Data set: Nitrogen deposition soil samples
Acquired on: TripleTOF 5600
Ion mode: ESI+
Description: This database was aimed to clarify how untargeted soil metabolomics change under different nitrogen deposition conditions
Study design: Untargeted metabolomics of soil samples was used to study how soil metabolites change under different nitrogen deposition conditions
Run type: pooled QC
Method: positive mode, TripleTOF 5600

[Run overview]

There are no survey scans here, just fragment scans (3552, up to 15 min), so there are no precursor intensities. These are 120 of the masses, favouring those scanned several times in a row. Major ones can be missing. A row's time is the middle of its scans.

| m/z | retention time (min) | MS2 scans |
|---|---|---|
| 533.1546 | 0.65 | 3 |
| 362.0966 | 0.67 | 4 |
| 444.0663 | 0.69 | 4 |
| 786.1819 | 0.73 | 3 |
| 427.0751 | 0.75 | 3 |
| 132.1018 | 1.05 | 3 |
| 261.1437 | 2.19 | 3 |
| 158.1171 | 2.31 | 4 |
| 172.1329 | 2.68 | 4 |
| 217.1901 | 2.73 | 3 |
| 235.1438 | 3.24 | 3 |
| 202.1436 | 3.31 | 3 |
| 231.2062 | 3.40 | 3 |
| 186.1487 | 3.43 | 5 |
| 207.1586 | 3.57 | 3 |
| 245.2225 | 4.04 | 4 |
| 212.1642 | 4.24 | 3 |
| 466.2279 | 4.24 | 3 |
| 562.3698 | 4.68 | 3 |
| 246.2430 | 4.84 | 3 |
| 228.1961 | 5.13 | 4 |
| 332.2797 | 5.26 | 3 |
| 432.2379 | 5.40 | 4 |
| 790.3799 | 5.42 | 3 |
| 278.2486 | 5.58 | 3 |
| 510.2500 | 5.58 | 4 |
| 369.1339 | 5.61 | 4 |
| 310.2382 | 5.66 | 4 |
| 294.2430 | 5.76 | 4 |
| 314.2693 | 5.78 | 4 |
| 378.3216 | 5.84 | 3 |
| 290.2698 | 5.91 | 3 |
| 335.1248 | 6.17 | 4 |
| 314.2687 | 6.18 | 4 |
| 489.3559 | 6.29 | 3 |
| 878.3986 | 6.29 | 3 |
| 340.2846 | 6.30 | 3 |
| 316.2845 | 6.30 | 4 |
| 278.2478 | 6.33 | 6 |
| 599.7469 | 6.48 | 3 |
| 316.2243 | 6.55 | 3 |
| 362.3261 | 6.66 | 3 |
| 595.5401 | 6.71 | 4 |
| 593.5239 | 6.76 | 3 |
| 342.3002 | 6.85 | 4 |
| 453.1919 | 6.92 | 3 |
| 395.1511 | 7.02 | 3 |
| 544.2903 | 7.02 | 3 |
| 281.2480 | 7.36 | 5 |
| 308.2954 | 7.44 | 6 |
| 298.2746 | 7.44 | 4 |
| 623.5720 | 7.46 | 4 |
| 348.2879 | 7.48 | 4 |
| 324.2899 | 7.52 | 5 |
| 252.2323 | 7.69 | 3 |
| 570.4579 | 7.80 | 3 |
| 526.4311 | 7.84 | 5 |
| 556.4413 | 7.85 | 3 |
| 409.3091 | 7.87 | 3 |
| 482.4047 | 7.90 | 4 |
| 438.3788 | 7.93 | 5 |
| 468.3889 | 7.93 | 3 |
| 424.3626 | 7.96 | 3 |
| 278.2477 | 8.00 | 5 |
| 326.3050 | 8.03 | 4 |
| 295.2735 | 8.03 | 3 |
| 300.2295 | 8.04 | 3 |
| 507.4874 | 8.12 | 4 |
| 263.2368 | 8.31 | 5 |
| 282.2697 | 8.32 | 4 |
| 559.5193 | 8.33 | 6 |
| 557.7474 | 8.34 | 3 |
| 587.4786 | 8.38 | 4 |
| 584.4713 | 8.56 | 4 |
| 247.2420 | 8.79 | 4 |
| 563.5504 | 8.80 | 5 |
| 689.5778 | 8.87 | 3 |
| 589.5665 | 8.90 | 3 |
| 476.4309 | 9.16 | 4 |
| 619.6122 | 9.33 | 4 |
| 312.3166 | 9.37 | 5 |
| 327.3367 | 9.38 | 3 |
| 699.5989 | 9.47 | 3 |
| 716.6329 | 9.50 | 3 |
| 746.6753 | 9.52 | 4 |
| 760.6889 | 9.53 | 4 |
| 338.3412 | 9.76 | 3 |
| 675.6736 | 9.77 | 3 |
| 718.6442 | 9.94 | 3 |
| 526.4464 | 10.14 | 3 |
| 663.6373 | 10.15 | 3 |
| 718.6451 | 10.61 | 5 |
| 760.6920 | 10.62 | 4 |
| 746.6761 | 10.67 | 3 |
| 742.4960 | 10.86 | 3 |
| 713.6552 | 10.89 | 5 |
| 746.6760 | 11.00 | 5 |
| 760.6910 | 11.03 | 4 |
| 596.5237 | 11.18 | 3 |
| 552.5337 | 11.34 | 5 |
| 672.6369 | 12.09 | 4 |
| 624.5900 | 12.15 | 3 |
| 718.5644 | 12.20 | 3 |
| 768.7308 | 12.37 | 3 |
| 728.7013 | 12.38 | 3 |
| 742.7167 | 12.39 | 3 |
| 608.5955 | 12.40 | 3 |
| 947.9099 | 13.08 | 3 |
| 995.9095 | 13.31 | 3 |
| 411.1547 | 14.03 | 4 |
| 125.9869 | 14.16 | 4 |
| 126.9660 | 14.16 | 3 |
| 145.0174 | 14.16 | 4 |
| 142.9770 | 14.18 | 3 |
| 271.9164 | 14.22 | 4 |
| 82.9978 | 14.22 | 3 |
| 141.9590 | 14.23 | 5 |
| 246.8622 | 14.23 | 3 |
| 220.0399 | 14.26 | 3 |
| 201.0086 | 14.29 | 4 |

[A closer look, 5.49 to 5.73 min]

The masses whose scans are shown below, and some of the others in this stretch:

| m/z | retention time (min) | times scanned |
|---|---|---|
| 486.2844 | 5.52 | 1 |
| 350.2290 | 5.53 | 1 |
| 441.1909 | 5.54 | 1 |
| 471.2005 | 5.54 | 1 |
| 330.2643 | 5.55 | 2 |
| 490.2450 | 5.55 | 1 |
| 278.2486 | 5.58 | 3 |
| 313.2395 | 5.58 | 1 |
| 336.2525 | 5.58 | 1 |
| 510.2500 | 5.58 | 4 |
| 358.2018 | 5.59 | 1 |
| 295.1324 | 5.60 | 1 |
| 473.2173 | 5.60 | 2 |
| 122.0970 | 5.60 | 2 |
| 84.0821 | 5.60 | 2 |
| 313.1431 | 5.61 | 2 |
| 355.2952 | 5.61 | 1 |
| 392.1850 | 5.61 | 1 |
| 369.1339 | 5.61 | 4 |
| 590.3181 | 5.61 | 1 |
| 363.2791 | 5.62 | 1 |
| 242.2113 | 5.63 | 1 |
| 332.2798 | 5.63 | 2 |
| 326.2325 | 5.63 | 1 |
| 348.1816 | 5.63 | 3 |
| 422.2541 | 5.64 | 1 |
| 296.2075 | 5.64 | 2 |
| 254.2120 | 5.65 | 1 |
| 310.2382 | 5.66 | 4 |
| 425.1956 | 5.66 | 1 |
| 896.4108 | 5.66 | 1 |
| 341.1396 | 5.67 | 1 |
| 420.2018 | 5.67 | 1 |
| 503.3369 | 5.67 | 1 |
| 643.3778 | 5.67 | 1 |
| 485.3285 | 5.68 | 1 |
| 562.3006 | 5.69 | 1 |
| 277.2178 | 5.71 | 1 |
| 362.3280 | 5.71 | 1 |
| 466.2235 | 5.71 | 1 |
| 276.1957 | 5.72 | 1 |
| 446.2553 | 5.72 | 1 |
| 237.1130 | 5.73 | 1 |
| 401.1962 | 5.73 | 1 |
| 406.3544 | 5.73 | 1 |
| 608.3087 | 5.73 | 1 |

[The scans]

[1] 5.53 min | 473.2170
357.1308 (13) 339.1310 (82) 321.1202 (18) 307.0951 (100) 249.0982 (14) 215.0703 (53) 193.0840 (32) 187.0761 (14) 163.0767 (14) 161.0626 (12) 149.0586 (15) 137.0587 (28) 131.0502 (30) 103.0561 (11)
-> Tentative composition C26H33O8+. This scan alone may not settle the call.

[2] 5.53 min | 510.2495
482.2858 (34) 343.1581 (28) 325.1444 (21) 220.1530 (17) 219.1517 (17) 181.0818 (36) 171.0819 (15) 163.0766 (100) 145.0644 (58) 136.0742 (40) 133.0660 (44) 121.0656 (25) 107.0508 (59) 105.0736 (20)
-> Composition C29H36NO7+; not identified further. Estimated probability 0.98.
Assigned peaks: 107.0508 C7H7O+; 121.0656 C8H9O+; 133.0660 C9H9O+; 145.0644 C10H9O+; 163.0766 C10H11O2+; 171.0819 C12H11O+; 220.1530 C10H22NO4+; 325.1444 C20H21O4+

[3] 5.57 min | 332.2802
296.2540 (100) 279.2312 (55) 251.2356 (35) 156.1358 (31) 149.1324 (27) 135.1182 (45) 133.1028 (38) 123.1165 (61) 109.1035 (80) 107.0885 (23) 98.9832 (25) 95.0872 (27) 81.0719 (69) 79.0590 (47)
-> Composition C18H38NO4+; not identified further. This scan alone may not settle the call.

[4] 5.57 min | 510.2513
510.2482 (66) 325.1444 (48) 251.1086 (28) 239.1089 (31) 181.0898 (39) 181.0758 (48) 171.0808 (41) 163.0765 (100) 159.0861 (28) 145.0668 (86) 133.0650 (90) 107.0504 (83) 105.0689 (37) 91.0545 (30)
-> Composition C29H36NO7+; not identified further. Estimated probability 0.98.
Assigned peaks: 91.0545 C7H7+; 105.0689 C8H9+; 107.0504 C7H7O+; 133.0650 C9H9O+; 163.0765 C10H11O2+; 171.0808 C12H11O+; 239.1089 C16H15O2+; 251.1086 C17H15O2+; 325.1444 C20H21O4+; 510.2482 C29H36NO7+ precursor

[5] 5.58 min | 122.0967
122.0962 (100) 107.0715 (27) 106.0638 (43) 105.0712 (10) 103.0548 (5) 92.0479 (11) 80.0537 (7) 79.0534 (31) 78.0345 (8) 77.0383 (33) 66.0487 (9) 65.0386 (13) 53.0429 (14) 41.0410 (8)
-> Likely formula C8H11N ([M+H]+, ion C8H12N+). Estimated probability 0.99. Class: Pyridines and derivatives.
Chance of each structure for C8H11N [M+H]+: 0.15 2,4,6-Trimethylpyridine, Cc1cc(C)nc(C)c1; 0.06 2,3,6-trimethylpyridine, Cc1ccc(C)c(C)n1; 0.04 2,3,5-Trimethylpyridine, Cc1cnc(C)c(C)c1; 0.75 something else
Assigned peaks: 65.0386 C5H5+; 77.0383 C6H5+; 78.0345 C5H4N+; 79.0534 C6H7+; 105.0712 C8H9+; 106.0638 C7H8N+; 122.0962 C8H12N+ precursor

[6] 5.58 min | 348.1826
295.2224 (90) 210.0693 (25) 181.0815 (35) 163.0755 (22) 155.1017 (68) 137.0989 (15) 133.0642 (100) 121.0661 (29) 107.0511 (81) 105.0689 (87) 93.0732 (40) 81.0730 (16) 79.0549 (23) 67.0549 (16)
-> Composition C19H26NO5+; not identified further. This scan alone may not settle the call. Much of the strong signal is not assigned to this ion.

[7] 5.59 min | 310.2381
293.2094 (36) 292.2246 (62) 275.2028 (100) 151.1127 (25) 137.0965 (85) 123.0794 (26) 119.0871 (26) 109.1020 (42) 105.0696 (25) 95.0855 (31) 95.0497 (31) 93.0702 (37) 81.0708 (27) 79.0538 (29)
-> Composition C18H32NO3+; not identified further. Estimated probability 0.99.
Assigned peaks: 79.0538 C6H7+; 81.0708 C6H9+; 93.0702 C7H9+; 95.0497 C6H7O+; 95.0855 C7H11+; 105.0696 C8H9+; 109.1020 C8H13+; 119.0871 C9H11+; 123.0794 C8H11O+; 137.0965 C9H13O+; 151.1127 C10H15O+; 275.2028 C18H27O2+; 292.2246 C18H30NO2+; 293.2094 C18H29O3+

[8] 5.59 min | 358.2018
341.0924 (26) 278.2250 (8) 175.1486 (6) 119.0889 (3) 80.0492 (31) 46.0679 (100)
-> Tentative composition C21H28NO4+. Much of the strong signal is not assigned to this ion.

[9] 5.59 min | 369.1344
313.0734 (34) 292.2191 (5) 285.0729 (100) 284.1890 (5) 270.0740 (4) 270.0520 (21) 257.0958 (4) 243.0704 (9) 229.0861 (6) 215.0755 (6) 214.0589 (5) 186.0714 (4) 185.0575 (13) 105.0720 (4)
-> Tentative composition C21H21O6+. This scan alone may not settle the call. Much of the strong signal is not assigned to this ion.

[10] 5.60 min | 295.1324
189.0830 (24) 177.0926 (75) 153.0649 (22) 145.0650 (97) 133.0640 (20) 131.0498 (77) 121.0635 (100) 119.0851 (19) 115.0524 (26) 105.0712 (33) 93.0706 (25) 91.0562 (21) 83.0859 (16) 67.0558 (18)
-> Tentative composition C19H19O3+. Estimated probability 0.60.
Assigned peaks: 67.0558 C5H7+; 83.0859 C6H11+; 93.0706 C7H9+; 105.0712 C8H9+; 119.0851 C9H11+; 121.0635 C8H9O+; 131.0498 C9H7O+; 133.0640 C9H9O+; 145.0650 C10H9O+; 177.0926 C11H13O2+

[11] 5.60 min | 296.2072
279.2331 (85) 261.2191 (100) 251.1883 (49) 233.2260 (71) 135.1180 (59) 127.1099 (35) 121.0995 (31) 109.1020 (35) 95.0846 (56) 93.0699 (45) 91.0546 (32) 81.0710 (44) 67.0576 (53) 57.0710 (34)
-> Fragments with one fitting formula: 135.1180 C10H15+, 109.1020 C8H13+, 93.0699 C7H9+, 91.0546 C7H7+, 81.0710 C6H9+, 57.0710 C4H9+.

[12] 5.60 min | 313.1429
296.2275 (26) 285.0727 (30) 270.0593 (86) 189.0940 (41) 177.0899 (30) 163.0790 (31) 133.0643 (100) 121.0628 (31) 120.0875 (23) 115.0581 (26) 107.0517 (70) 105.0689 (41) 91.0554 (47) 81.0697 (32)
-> Likely formula C19H20O4 ([M+H]+, ion C19H21O4+). Much of the strong signal is not assigned to this ion.

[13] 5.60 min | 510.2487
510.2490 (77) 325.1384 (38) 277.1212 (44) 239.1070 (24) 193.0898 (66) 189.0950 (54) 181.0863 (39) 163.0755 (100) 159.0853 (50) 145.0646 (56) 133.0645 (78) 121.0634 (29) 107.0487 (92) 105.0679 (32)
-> Composition C29H36NO7+; not identified further. Estimated probability 0.98. Class: Benzene and substituted derivatives.
Assigned peaks: 107.0487 C7H7O+; 121.0634 C8H9O+; 133.0645 C9H9O+; 145.0646 C10H9O+; 163.0755 C10H11O2+; 181.0863 C10H13O3+; 239.1070 C16H15O2+; 277.1212 C19H17O2+; 510.2490 C29H36NO7+ precursor

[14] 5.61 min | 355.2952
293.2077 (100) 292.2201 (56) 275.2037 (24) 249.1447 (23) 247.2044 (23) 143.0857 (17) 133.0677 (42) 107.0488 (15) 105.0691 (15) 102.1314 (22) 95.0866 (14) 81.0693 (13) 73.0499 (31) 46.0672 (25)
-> Tentative composition C20H39N2O3+. Another ion of the same compound would help confirm this.

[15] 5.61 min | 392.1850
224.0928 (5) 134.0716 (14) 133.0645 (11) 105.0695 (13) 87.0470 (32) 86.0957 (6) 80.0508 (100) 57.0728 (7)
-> Fragments with one fitting formula: 86.0957 C5H12N+, 80.0508 C5H6N+.

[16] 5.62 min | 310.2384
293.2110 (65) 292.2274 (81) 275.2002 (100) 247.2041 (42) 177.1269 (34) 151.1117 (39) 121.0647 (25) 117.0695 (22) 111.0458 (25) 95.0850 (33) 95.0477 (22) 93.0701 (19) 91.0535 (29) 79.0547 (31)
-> Composition C18H32NO3+; not identified further. Estimated probability 0.98.
Assigned peaks: 79.0547 C6H7+; 91.0535 C7H7+; 93.0701 C7H9+; 95.0850 C7H11+; 117.0695 C9H9+; 121.0647 C8H9O+; 151.1117 C10H15O+; 177.1269 C12H17O+; 247.2041 C17H27O+; 275.2002 C18H27O2+; 292.2274 C18H30NO2+; 293.2110 C18H29O3+

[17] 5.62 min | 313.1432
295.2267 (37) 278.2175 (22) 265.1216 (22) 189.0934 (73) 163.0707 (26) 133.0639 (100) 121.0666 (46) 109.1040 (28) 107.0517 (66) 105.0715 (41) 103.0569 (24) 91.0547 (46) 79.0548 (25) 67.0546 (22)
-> Likely formula C19H20O4 ([M+H]+, ion C19H21O4+). Much of the strong signal is not assigned to this ion.

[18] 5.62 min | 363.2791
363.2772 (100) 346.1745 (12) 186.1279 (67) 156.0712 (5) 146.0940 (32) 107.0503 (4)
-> [M+H]+ of C25H34N2; best candidate, uncertain: Bis(2,6-diisopropylphenyl)carbodiimide, CC(C)c1cccc(C(C)C)c1N=C=Nc1c(C(C)C)cccc1C(C)C. Estimated probability 0.68.
Chance of each structure for C25H34N2 [M+H]+: 0.68 Bis(2,6-diisopropylphenyl)carbodiimide, CC(C)c1cccc(C(C)C)c1N=C=Nc1c(C(C)C)cccc1C(C)C; 0.07 N,N'-bis[2,3-di(propan-2-yl)phenyl]methanediimine, CC(C)c1cccc(N=C=Nc2cccc(C(C)C)c2C(C)C)c1C(C)C; 0.06 CCCc1cccc(C(C)C)c1N=C=Nc1c(C(C)C)cccc1C(C)C; 0.19 something else
Assigned peaks: 186.1279 C13H16N+; 363.2772 C25H35N2+ precursor

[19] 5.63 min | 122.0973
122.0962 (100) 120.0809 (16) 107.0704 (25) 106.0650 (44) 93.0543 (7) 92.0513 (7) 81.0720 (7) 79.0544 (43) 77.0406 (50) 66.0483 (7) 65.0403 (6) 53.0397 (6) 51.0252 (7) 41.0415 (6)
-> Composition C8H12N+; not identified further. This scan alone may not settle the call.

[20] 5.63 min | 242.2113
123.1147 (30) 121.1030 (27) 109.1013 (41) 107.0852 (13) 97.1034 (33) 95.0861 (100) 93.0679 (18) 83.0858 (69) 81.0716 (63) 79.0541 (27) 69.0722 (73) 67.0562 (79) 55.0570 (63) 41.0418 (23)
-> Composition C14H28NO2+; not identified further. This scan alone may not settle the call. Much of the strong signal is not assigned to this ion.

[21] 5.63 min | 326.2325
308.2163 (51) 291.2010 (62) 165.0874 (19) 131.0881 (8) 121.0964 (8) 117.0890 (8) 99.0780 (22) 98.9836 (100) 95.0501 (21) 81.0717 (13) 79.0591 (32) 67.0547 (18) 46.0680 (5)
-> Fragments with one fitting formula: 121.0964 C4H13N2O2+, 67.0547 C5H7+.

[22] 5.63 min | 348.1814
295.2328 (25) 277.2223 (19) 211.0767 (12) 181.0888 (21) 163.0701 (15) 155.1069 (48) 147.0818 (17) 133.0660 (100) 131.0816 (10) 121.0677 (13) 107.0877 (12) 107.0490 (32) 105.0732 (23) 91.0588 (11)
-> Composition C19H26NO5+; not identified further. This scan alone may not settle the call. Estimated probability 0.98.
Assigned peaks: 107.0490 C7H7O+; 133.0660 C9H9O+; 147.0818 C10H11O+; 155.1069 C9H15O2+

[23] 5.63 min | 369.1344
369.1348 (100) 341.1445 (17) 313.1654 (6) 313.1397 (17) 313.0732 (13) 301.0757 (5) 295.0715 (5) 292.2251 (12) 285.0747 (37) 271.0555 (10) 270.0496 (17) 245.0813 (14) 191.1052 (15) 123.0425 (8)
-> Composition C21H21O6+; not identified further. This scan alone may not settle the call.

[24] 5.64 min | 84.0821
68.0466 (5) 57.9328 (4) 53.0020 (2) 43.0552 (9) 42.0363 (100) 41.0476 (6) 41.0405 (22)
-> Neutral losses: C3H6 to 42.0363. Fragments with one fitting formula: 43.0552 C3H7+.

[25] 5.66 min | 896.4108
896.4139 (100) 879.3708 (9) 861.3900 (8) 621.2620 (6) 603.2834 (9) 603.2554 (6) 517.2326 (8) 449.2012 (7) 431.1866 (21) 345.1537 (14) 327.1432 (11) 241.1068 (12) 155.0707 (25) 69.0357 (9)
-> Composition C40H66NO21+; not identified further. Estimated probability 0.91.
Assigned peaks: 155.0707 C8H11O3+; 241.1068 C12H17O5+; 327.1432 C16H23O7+; 345.1537 C16H25O8+; 431.1866 C27H27O5+; 449.2012 C20H33O11+; 517.2326 C24H37O12+; 603.2554 C24H43O17+; 603.2834 C25H47O16+; 621.2620 C24H45O18+; 896.4139 C40H66NO21+ precursor

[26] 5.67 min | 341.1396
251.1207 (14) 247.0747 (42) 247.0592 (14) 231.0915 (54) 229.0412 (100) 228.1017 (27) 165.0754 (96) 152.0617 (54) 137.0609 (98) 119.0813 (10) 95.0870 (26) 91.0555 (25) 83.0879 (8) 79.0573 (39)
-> Tentative composition C20H21O5+. This scan alone may not settle the call. Estimated probability 0.82.
Assigned peaks: 91.0555 C7H7+; 95.0870 C7H11+; 137.0609 C8H9O2+; 165.0754 C6H13O5+; 247.0592 C13H11O5+; 247.0747 C17H11O2+

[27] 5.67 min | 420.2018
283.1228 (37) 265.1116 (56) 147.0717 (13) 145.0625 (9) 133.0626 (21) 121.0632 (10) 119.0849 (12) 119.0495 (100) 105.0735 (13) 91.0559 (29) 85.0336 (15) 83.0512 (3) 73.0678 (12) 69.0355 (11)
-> Tentative composition C22H30NO7+. This scan alone may not settle the call. Estimated probability 0.83.
Assigned peaks: 91.0559 C7H7+; 119.0495 C8H7O+; 119.0849 C9H11+

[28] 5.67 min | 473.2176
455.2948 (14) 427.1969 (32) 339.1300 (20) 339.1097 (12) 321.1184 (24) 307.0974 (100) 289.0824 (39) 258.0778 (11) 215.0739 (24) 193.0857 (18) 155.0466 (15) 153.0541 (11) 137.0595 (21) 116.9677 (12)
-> Tentative composition C26H33O8+. This scan alone may not settle the call. Much of the strong signal is not assigned to this ion.

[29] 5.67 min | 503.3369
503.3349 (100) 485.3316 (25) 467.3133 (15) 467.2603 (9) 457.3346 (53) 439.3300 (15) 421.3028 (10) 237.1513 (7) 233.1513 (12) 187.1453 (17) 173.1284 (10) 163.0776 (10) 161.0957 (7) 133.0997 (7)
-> Composition C30H47O6+; not identified further.

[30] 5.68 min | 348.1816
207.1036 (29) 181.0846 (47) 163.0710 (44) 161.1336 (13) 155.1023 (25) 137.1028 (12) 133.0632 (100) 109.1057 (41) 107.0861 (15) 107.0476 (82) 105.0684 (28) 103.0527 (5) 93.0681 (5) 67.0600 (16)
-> Composition C19H26NO5+; not identified further. This scan alone may not settle the call.

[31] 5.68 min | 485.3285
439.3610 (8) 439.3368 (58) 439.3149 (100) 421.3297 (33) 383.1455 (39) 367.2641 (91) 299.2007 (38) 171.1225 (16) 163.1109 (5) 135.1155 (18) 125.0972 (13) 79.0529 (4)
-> Composition C30H45O5+; not identified further. This scan alone may not settle the call.

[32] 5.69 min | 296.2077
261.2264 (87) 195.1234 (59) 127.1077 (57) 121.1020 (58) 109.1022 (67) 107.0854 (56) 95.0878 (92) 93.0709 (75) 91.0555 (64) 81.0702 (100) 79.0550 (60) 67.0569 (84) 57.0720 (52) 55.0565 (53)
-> Fragments with one fitting formula: 121.1020 C9H13+, 109.1022 C8H13+, 93.0709 C7H9+, 81.0702 C6H9+, 79.0550 C6H7+.

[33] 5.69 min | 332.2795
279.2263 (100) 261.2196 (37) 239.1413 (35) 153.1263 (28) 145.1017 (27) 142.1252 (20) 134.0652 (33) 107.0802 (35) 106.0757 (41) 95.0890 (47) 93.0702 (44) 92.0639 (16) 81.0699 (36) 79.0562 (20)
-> Likely formula C18H34O4 ([M+NH4]+, ion C18H38NO4+).

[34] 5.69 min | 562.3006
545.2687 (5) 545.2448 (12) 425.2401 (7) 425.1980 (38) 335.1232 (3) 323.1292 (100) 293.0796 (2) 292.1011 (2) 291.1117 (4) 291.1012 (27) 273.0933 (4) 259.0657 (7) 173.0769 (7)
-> Tentative composition C30H44NO9+. Much of the strong signal is not assigned to this ion.

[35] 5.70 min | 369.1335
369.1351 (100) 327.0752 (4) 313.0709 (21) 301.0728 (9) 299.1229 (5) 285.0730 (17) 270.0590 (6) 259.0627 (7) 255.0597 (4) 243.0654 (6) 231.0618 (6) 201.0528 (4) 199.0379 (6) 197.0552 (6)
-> Likely formula C21H20O6 ([M+H]+, ion C21H21O6+).

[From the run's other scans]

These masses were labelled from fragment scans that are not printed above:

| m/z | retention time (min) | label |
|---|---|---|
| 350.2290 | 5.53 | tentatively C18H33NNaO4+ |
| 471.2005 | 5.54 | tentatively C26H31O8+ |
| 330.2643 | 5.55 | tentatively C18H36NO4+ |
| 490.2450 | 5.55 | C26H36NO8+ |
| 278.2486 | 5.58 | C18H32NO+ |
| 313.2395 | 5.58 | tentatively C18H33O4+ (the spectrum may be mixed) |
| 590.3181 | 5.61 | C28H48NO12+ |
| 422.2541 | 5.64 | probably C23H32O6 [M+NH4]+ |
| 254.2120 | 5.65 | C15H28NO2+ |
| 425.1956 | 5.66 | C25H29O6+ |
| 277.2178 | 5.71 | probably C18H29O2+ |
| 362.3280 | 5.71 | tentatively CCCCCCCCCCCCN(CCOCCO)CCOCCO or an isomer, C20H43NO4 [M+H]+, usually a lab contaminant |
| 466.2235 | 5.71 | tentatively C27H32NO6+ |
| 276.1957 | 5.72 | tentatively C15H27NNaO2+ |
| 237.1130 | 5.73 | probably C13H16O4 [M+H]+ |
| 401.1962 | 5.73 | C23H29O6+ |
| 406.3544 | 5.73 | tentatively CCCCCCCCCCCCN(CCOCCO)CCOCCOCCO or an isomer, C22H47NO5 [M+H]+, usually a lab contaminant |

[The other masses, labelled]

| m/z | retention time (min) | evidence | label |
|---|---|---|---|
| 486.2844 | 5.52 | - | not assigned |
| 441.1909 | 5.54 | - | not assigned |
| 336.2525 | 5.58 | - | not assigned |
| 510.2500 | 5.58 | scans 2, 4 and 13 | C29H36NO7+ |
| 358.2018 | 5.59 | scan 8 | tentatively C21H28NO4+ (the spectrum may be mixed) |
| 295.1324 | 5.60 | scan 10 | tentatively C19H19O3+ |
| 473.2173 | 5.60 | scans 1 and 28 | tentatively C26H33O8+ |
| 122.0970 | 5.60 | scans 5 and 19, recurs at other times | probably C8H11N [M+H]+ (perhaps background, or a peak's tail) |
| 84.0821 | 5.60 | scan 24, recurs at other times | not assigned (perhaps background, or a peak's tail) |
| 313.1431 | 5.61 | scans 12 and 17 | probably C19H20O4 [M+H]+ (the spectrum may be mixed) |
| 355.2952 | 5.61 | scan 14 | tentatively C20H39N2O3+ |
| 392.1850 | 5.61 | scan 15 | not assigned |
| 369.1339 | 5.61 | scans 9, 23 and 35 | probably C21H20O6 [M+H]+ |
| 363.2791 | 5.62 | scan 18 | tentatively Bis(2,6-diisopropylphenyl)carbodiimide, C25H34N2 [M+H]+, usually a lab contaminant |
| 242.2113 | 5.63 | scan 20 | probably C14H28NO2+ (the spectrum may be mixed) |
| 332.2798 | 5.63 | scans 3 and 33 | probably C18H34O4 [M+NH4]+ |
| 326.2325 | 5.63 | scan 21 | not assigned |
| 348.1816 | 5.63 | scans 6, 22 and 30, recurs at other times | probably C19H26NO5+ (the spectrum may be mixed) (perhaps background, or a peak's tail) |
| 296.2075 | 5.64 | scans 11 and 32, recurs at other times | not assigned (perhaps background, or a peak's tail) |
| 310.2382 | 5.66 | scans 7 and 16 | C18H32NO3+ |
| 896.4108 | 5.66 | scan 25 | C40H66NO21+ |
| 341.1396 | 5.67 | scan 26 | tentatively C20H21O5+ |
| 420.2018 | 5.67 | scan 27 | tentatively C22H30NO7+ |
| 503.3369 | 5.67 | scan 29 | probably C30H47O6+ |
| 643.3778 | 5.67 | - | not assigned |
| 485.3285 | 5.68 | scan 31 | probably C30H45O5+ |
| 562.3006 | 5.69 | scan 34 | tentatively C30H44NO9+ (the spectrum may be mixed) |
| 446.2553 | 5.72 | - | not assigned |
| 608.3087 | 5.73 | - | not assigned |